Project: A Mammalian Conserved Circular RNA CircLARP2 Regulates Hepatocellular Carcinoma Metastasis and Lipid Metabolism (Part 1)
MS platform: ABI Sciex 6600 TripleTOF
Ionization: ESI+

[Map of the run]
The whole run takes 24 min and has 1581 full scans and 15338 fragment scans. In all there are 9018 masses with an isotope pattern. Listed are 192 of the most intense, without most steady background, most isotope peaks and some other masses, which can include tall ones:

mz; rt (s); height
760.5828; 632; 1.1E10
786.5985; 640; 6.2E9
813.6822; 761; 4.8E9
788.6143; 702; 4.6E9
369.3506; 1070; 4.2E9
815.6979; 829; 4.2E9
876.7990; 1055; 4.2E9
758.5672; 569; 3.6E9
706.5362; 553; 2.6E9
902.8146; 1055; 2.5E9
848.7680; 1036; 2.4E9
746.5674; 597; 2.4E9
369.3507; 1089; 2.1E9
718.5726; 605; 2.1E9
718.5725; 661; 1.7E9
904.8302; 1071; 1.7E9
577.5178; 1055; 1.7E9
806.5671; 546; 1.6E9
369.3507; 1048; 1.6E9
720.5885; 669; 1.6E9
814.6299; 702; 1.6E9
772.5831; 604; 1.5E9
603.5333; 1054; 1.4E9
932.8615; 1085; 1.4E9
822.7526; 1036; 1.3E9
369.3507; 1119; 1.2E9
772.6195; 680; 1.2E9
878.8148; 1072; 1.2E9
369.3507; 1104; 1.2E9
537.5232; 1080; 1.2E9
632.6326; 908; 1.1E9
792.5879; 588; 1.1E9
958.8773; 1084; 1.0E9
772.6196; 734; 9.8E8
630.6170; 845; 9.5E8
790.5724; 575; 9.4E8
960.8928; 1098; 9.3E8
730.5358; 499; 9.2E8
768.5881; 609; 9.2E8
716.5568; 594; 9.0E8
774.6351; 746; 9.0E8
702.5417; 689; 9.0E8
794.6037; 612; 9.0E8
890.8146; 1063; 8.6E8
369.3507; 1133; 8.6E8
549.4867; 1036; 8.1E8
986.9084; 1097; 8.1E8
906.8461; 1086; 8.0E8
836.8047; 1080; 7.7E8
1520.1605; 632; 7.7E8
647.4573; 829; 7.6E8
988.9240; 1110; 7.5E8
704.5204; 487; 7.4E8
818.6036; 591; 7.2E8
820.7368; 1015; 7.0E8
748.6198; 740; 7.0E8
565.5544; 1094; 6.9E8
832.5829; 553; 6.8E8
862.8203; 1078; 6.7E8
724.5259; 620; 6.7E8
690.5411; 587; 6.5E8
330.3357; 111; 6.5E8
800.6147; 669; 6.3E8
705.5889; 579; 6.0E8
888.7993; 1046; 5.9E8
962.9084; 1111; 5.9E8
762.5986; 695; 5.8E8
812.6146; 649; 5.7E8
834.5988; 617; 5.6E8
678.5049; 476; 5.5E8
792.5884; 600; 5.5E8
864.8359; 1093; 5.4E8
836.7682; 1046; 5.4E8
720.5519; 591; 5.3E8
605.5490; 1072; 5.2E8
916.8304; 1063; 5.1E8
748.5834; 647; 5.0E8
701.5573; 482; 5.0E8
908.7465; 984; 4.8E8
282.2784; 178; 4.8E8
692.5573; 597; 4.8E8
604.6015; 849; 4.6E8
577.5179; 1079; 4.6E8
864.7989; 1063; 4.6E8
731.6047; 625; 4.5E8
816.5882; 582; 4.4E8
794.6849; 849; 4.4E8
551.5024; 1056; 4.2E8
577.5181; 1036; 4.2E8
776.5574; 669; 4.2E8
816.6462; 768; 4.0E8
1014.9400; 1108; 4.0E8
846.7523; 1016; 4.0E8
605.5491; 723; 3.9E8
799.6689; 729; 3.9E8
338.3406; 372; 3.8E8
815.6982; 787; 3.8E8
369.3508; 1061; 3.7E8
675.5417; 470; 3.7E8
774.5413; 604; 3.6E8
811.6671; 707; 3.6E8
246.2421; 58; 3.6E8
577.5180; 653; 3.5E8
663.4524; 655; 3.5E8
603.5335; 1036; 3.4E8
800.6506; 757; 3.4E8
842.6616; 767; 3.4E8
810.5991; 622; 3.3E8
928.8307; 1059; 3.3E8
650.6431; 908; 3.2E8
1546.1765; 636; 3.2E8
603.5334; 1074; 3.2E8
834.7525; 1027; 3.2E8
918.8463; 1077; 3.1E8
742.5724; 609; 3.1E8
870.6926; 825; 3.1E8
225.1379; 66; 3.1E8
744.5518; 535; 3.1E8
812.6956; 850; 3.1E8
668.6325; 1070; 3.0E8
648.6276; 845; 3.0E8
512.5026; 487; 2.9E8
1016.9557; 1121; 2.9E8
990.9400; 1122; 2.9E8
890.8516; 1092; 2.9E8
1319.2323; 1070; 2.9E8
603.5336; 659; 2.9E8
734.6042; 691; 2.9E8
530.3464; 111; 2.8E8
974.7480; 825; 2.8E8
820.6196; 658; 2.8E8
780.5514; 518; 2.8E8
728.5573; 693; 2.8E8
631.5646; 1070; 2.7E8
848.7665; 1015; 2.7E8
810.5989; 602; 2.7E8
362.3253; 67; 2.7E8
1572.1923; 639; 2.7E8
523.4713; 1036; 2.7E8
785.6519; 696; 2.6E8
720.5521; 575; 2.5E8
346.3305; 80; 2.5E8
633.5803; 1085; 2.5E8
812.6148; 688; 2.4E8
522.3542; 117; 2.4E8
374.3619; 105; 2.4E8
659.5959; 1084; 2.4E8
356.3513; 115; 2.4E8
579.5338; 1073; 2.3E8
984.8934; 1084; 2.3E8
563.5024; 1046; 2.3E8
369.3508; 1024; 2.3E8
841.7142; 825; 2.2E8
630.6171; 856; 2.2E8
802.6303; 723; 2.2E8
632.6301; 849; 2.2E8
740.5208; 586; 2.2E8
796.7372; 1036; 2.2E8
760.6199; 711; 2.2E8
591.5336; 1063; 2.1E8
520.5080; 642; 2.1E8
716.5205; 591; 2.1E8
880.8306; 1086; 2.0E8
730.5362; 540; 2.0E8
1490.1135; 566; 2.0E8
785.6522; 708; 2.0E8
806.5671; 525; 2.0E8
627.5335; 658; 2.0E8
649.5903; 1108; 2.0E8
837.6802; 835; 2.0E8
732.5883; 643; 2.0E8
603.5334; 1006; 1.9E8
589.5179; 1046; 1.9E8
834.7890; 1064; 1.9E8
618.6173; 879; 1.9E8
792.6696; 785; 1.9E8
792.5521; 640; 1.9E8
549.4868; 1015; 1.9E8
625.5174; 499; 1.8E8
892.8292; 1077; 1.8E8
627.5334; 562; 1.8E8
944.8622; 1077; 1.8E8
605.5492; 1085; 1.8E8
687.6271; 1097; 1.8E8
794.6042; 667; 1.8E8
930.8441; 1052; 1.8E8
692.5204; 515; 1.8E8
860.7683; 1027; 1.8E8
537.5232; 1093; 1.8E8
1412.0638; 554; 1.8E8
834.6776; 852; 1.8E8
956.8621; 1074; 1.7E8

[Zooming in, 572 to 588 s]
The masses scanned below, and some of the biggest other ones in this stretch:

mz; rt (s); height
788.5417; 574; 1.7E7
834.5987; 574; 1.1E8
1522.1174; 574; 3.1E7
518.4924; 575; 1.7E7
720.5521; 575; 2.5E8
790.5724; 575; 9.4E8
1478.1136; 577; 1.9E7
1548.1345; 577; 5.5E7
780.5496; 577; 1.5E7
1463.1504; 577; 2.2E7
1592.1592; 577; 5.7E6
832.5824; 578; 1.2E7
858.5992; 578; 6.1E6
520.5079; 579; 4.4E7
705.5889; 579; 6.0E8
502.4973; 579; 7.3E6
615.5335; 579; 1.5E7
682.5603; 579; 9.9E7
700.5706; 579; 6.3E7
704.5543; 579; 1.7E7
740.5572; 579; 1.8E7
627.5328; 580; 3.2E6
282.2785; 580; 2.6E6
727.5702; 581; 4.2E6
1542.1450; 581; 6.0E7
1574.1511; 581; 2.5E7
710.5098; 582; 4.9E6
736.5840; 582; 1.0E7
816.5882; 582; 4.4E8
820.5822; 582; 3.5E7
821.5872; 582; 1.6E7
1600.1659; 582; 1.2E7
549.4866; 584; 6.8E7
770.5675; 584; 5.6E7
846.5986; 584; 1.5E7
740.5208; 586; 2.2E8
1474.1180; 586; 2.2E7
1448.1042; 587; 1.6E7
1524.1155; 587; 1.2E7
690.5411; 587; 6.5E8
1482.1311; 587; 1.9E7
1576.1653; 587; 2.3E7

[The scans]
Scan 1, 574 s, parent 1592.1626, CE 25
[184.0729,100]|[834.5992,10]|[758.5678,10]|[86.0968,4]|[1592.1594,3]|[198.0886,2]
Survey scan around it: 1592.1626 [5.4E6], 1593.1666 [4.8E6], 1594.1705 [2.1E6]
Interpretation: Tentative composition C90H165N2O16P2+.
Peak formulas, by exact mass:
184.0729 = C5H15NO4P+
1592.1594 = precursor

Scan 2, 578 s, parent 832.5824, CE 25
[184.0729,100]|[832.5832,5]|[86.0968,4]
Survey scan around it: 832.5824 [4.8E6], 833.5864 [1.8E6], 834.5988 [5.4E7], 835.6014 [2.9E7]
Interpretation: Ion C48H83NO8P+, likely [M+H]+ of C48H82NO8P; structure open.
Peak formulas, by exact mass:
184.0729 = C5H15NO4P+
832.5832 = precursor

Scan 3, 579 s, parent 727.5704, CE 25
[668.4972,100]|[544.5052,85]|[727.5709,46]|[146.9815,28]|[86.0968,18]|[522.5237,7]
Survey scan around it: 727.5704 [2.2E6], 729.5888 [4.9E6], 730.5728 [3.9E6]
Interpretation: Ion formula C39H81N2NaO6P+; adduct and structure open.
Peak formulas, by exact mass:
86.0968 = C5H12N+
146.9815 = C2H5NaO4P+
522.5237 = C34H68NO2+
544.5052 = C34H67NNaO2+
727.5709 = precursor

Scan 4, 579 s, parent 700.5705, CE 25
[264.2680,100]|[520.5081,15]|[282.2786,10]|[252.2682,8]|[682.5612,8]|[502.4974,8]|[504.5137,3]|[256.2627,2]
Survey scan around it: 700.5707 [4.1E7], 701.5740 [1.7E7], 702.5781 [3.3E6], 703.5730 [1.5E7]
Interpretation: Lipid: HexCer 18:1;O2/16:0 (C40H77NO8, [M+H]+).
Peak formulas, by exact mass:
252.2682 = C17H34N+
264.2680 = C18H34N+
282.2786 = C18H36NO+
502.4974 = C34H64NO+
520.5081 = C34H66NO2+
682.5612 = C40H76NO7+ (H2O lost)

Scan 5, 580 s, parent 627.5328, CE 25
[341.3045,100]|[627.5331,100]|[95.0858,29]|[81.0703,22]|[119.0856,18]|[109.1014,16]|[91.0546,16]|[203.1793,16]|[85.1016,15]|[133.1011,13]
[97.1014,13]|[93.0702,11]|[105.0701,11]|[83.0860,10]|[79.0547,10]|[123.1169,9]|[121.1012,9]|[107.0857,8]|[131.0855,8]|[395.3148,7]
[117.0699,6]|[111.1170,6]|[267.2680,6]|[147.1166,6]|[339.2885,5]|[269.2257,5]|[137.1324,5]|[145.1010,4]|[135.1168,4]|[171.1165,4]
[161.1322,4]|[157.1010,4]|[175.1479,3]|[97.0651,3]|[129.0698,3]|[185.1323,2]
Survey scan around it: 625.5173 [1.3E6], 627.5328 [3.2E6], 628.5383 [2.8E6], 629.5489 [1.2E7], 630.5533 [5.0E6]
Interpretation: Ion formula C41H71O4+; adduct and structure open.
Peak formulas, by exact mass:
79.0547 = C6H7+
81.0703 = C6H9+
83.0860 = C6H11+
85.1016 = C6H13+
91.0546 = C7H7+
93.0702 = C7H9+
95.0858 = C7H11+
97.1014 = C7H13+
105.0701 = C8H9+
107.0857 = C8H11+
109.1014 = C8H13+
111.1170 = C8H15+
117.0699 = C9H9+
119.0856 = C9H11+
121.1012 = C9H13+
123.1169 = C9H15+
131.0855 = C10H11+
133.1011 = C10H13+
135.1168 = C10H15+
137.1324 = C10H17+
145.1010 = C11H13+
147.1166 = C11H15+
203.1793 = C15H23+
267.2680 = C18H35O+
269.2257 = C20H29+
341.3045 = C21H41O3+
395.3148 = C24H43O4+
627.5331 = precursor

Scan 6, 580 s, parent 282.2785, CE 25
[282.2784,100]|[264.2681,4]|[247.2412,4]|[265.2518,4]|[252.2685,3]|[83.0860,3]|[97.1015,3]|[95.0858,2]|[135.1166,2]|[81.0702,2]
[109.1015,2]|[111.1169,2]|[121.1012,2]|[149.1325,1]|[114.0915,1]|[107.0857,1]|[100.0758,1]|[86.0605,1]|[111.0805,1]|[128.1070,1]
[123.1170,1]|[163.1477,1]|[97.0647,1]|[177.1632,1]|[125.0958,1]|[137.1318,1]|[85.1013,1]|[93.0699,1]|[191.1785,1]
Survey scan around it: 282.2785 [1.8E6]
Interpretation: Ion formula C18H36NO+; adduct and structure open. Possibly formed in the source.
Peak formulas, by exact mass:
81.0702 = C6H9+
83.0860 = C6H11+
85.1013 = C6H13+
86.0605 = C4H8NO+
93.0699 = C7H9+
95.0858 = C7H11+
97.0647 = C6H9O+
97.1015 = C7H13+
100.0758 = C5H10NO+
107.0857 = C8H11+
109.1015 = C8H13+
111.0805 = C7H11O+
111.1169 = C8H15+
114.0915 = C6H12NO+
121.1012 = C9H13+
123.1170 = C9H15+
125.0958 = C8H13O+
128.1070 = C7H14NO+
135.1166 = C10H15+
137.1318 = C10H17+
149.1325 = C11H17+
252.2685 = C17H34N+ (CH2O lost)
264.2681 = C18H34N+ (H2O lost)
282.2784 = precursor

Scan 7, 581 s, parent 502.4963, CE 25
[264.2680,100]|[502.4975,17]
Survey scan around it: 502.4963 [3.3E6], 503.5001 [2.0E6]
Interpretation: Probably Cer 34:1;O2, C34H67NO3, as [M+H-2H2O]+.
Peak formulas, by exact mass:
264.2680 = C18H34N+
502.4975 = precursor

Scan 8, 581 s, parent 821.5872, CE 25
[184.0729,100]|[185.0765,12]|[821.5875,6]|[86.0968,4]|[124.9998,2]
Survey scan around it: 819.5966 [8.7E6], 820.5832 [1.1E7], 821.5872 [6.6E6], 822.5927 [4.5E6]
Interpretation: Tentative composition C47H83NO8P+.

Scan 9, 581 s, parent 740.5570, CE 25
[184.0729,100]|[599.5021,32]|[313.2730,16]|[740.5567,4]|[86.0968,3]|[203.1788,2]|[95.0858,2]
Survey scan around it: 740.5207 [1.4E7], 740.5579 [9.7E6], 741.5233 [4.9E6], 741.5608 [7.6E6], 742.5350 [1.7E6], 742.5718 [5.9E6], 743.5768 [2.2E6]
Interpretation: Probably PC O-34:4, C42H78NO7P, as [M+H]+. The spectrum may be mixed.
Peak formulas, by exact mass:
184.0729 = C5H15NO4P+
313.2730 = C19H37O3+
599.5021 = C39H67O4+
740.5567 = precursor

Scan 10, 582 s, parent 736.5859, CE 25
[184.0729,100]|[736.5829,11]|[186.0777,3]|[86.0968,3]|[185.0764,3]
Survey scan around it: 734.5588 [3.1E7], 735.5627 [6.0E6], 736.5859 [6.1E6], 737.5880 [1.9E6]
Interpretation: A weak lead: PC O-32:0;O, C40H82NO8P, [M+H]+.
Peak formulas, by exact mass:
184.0729 = C5H15NO4P+
736.5829 = precursor

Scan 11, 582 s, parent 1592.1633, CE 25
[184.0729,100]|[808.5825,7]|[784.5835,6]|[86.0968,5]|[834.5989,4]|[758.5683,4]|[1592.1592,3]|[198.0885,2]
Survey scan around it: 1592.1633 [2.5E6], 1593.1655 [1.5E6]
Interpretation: Tentative composition C90H165N2O16P2+.
Peak formulas, by exact mass:
86.0968 = C5H12N+
184.0729 = C5H15NO4P+
1592.1592 = precursor

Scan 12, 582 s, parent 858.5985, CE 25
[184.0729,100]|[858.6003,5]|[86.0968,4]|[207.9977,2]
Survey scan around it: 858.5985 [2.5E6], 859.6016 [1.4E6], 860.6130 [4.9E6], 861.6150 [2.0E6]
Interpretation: Ion C50H85NO8P+, likely [M+H]+ of C50H84NO8P; structure open.
Peak formulas, by exact mass:
86.0968 = C5H12N+
184.0729 = C5H15NO4P+
858.6003 = precursor

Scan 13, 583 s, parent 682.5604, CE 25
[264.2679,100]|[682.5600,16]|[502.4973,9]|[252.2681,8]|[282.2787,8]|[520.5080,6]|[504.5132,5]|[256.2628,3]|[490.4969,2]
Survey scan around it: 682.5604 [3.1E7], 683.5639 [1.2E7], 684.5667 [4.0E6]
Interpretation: Appears at about the same time as scan 4, and together they fit one molecule, C40H77NO8, as [M+H]+ there and [M+H-H2O]+ here. The ion is then C40H76NO7+.
Peak formulas, by exact mass:
252.2681 = C17H34N+
264.2679 = C18H34N+
282.2787 = C18H36NO+
502.4973 = C34H64NO+
504.5132 = C34H66NO+
520.5080 = C34H66NO2+
682.5600 = precursor

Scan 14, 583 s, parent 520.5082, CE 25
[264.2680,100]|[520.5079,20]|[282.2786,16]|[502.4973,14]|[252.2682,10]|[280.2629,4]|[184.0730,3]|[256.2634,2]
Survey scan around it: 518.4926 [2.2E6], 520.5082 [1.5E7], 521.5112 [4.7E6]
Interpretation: Cer 18:1;O2/16:0, C34H67NO3, [M+H-H2O]+; ceramide by its class-specific fragments. Double-bond positions are not determined.
Peak formulas, by exact mass:
252.2682 = C17H34N+
264.2680 = C18H34N+
280.2629 = C18H34NO+
282.2786 = C18H36NO+
502.4973 = C34H64NO+ (H2O lost)
520.5079 = precursor

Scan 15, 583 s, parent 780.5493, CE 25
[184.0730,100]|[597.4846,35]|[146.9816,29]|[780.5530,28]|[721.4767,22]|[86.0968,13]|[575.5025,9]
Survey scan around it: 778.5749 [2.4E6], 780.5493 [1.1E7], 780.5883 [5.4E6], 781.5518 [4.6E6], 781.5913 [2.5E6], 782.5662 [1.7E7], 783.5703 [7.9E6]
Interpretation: Ion formula C42H80NNaO8P+; adduct and structure open.
Peak formulas, by exact mass:
86.0968 = C5H12N+
146.9816 = C2H5NaO4P+
721.4767 = C39H71NaO8P+ (C3H9N lost)
780.5530 = precursor

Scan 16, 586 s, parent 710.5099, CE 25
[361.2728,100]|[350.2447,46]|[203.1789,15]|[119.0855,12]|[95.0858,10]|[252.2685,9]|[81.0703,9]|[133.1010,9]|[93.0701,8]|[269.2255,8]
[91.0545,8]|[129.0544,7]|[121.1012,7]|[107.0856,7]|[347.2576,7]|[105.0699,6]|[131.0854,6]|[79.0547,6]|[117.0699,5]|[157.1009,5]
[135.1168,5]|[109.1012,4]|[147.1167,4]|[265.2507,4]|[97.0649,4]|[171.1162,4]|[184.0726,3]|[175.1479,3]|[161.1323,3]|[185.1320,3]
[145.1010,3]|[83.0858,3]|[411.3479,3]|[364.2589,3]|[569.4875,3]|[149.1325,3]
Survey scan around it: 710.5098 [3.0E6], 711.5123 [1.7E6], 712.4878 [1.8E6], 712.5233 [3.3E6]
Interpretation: Ion formula C40H73NO7P+; adduct and structure open.

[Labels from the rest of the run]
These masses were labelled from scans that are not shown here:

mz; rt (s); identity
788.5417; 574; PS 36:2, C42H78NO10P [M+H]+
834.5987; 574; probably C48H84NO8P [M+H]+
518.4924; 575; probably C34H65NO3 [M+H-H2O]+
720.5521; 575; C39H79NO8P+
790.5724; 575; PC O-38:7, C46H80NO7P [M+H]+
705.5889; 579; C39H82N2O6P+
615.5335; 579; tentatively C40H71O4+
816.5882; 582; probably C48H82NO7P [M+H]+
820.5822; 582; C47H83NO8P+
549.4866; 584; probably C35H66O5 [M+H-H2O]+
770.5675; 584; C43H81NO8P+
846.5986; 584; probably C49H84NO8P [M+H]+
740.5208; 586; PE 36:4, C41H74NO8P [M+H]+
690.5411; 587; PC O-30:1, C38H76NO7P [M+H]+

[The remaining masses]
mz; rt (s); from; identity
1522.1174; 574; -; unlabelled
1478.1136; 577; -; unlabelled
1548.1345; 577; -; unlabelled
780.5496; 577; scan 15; C42H80NNaO8P+
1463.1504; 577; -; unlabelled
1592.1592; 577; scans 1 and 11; tentatively C90H165N2O16P2+
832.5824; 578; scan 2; probably C48H82NO8P [M+H]+
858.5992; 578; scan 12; probably C50H84NO8P [M+H]+
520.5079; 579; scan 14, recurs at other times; Cer 18:1;O2/16:0, C34H67NO3 [M+H-H2O]+ (perhaps background, or a peak's tail)
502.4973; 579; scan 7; likely Cer 34:1;O2, C34H67NO3 [M+H-2H2O]+
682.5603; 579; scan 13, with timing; probably [M+H-H2O]+ of the molecule that gives 700.5706 (HexCer 18:1;O2/16:0)
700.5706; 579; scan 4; HexCer 18:1;O2/16:0, C40H77NO8 [M+H]+
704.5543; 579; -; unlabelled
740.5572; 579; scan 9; likely PC O-34:4, C42H78NO7P [M+H]+ (the spectrum may be mixed)
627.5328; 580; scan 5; C41H71O4+
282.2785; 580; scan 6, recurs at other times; C18H36NO+ (perhaps background, or a peak's tail)
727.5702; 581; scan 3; C39H81N2NaO6P+
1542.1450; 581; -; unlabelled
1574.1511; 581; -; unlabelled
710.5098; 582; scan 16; probably C40H73NO7P+
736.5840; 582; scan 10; tentatively PC O-32:0;O, C40H82NO8P [M+H]+
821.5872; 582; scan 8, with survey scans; probably an isotope peak of 820.5822
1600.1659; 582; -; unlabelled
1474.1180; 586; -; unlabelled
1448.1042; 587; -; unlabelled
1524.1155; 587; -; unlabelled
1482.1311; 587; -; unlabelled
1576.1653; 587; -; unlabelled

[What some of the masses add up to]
- At 579 s, 2 masses probably come from one molecule, HexCer 18:1;O2/16:0 (C40H77NO8): 700.5706 [M+H]+ and 682.5603 [M+H-H2O]+.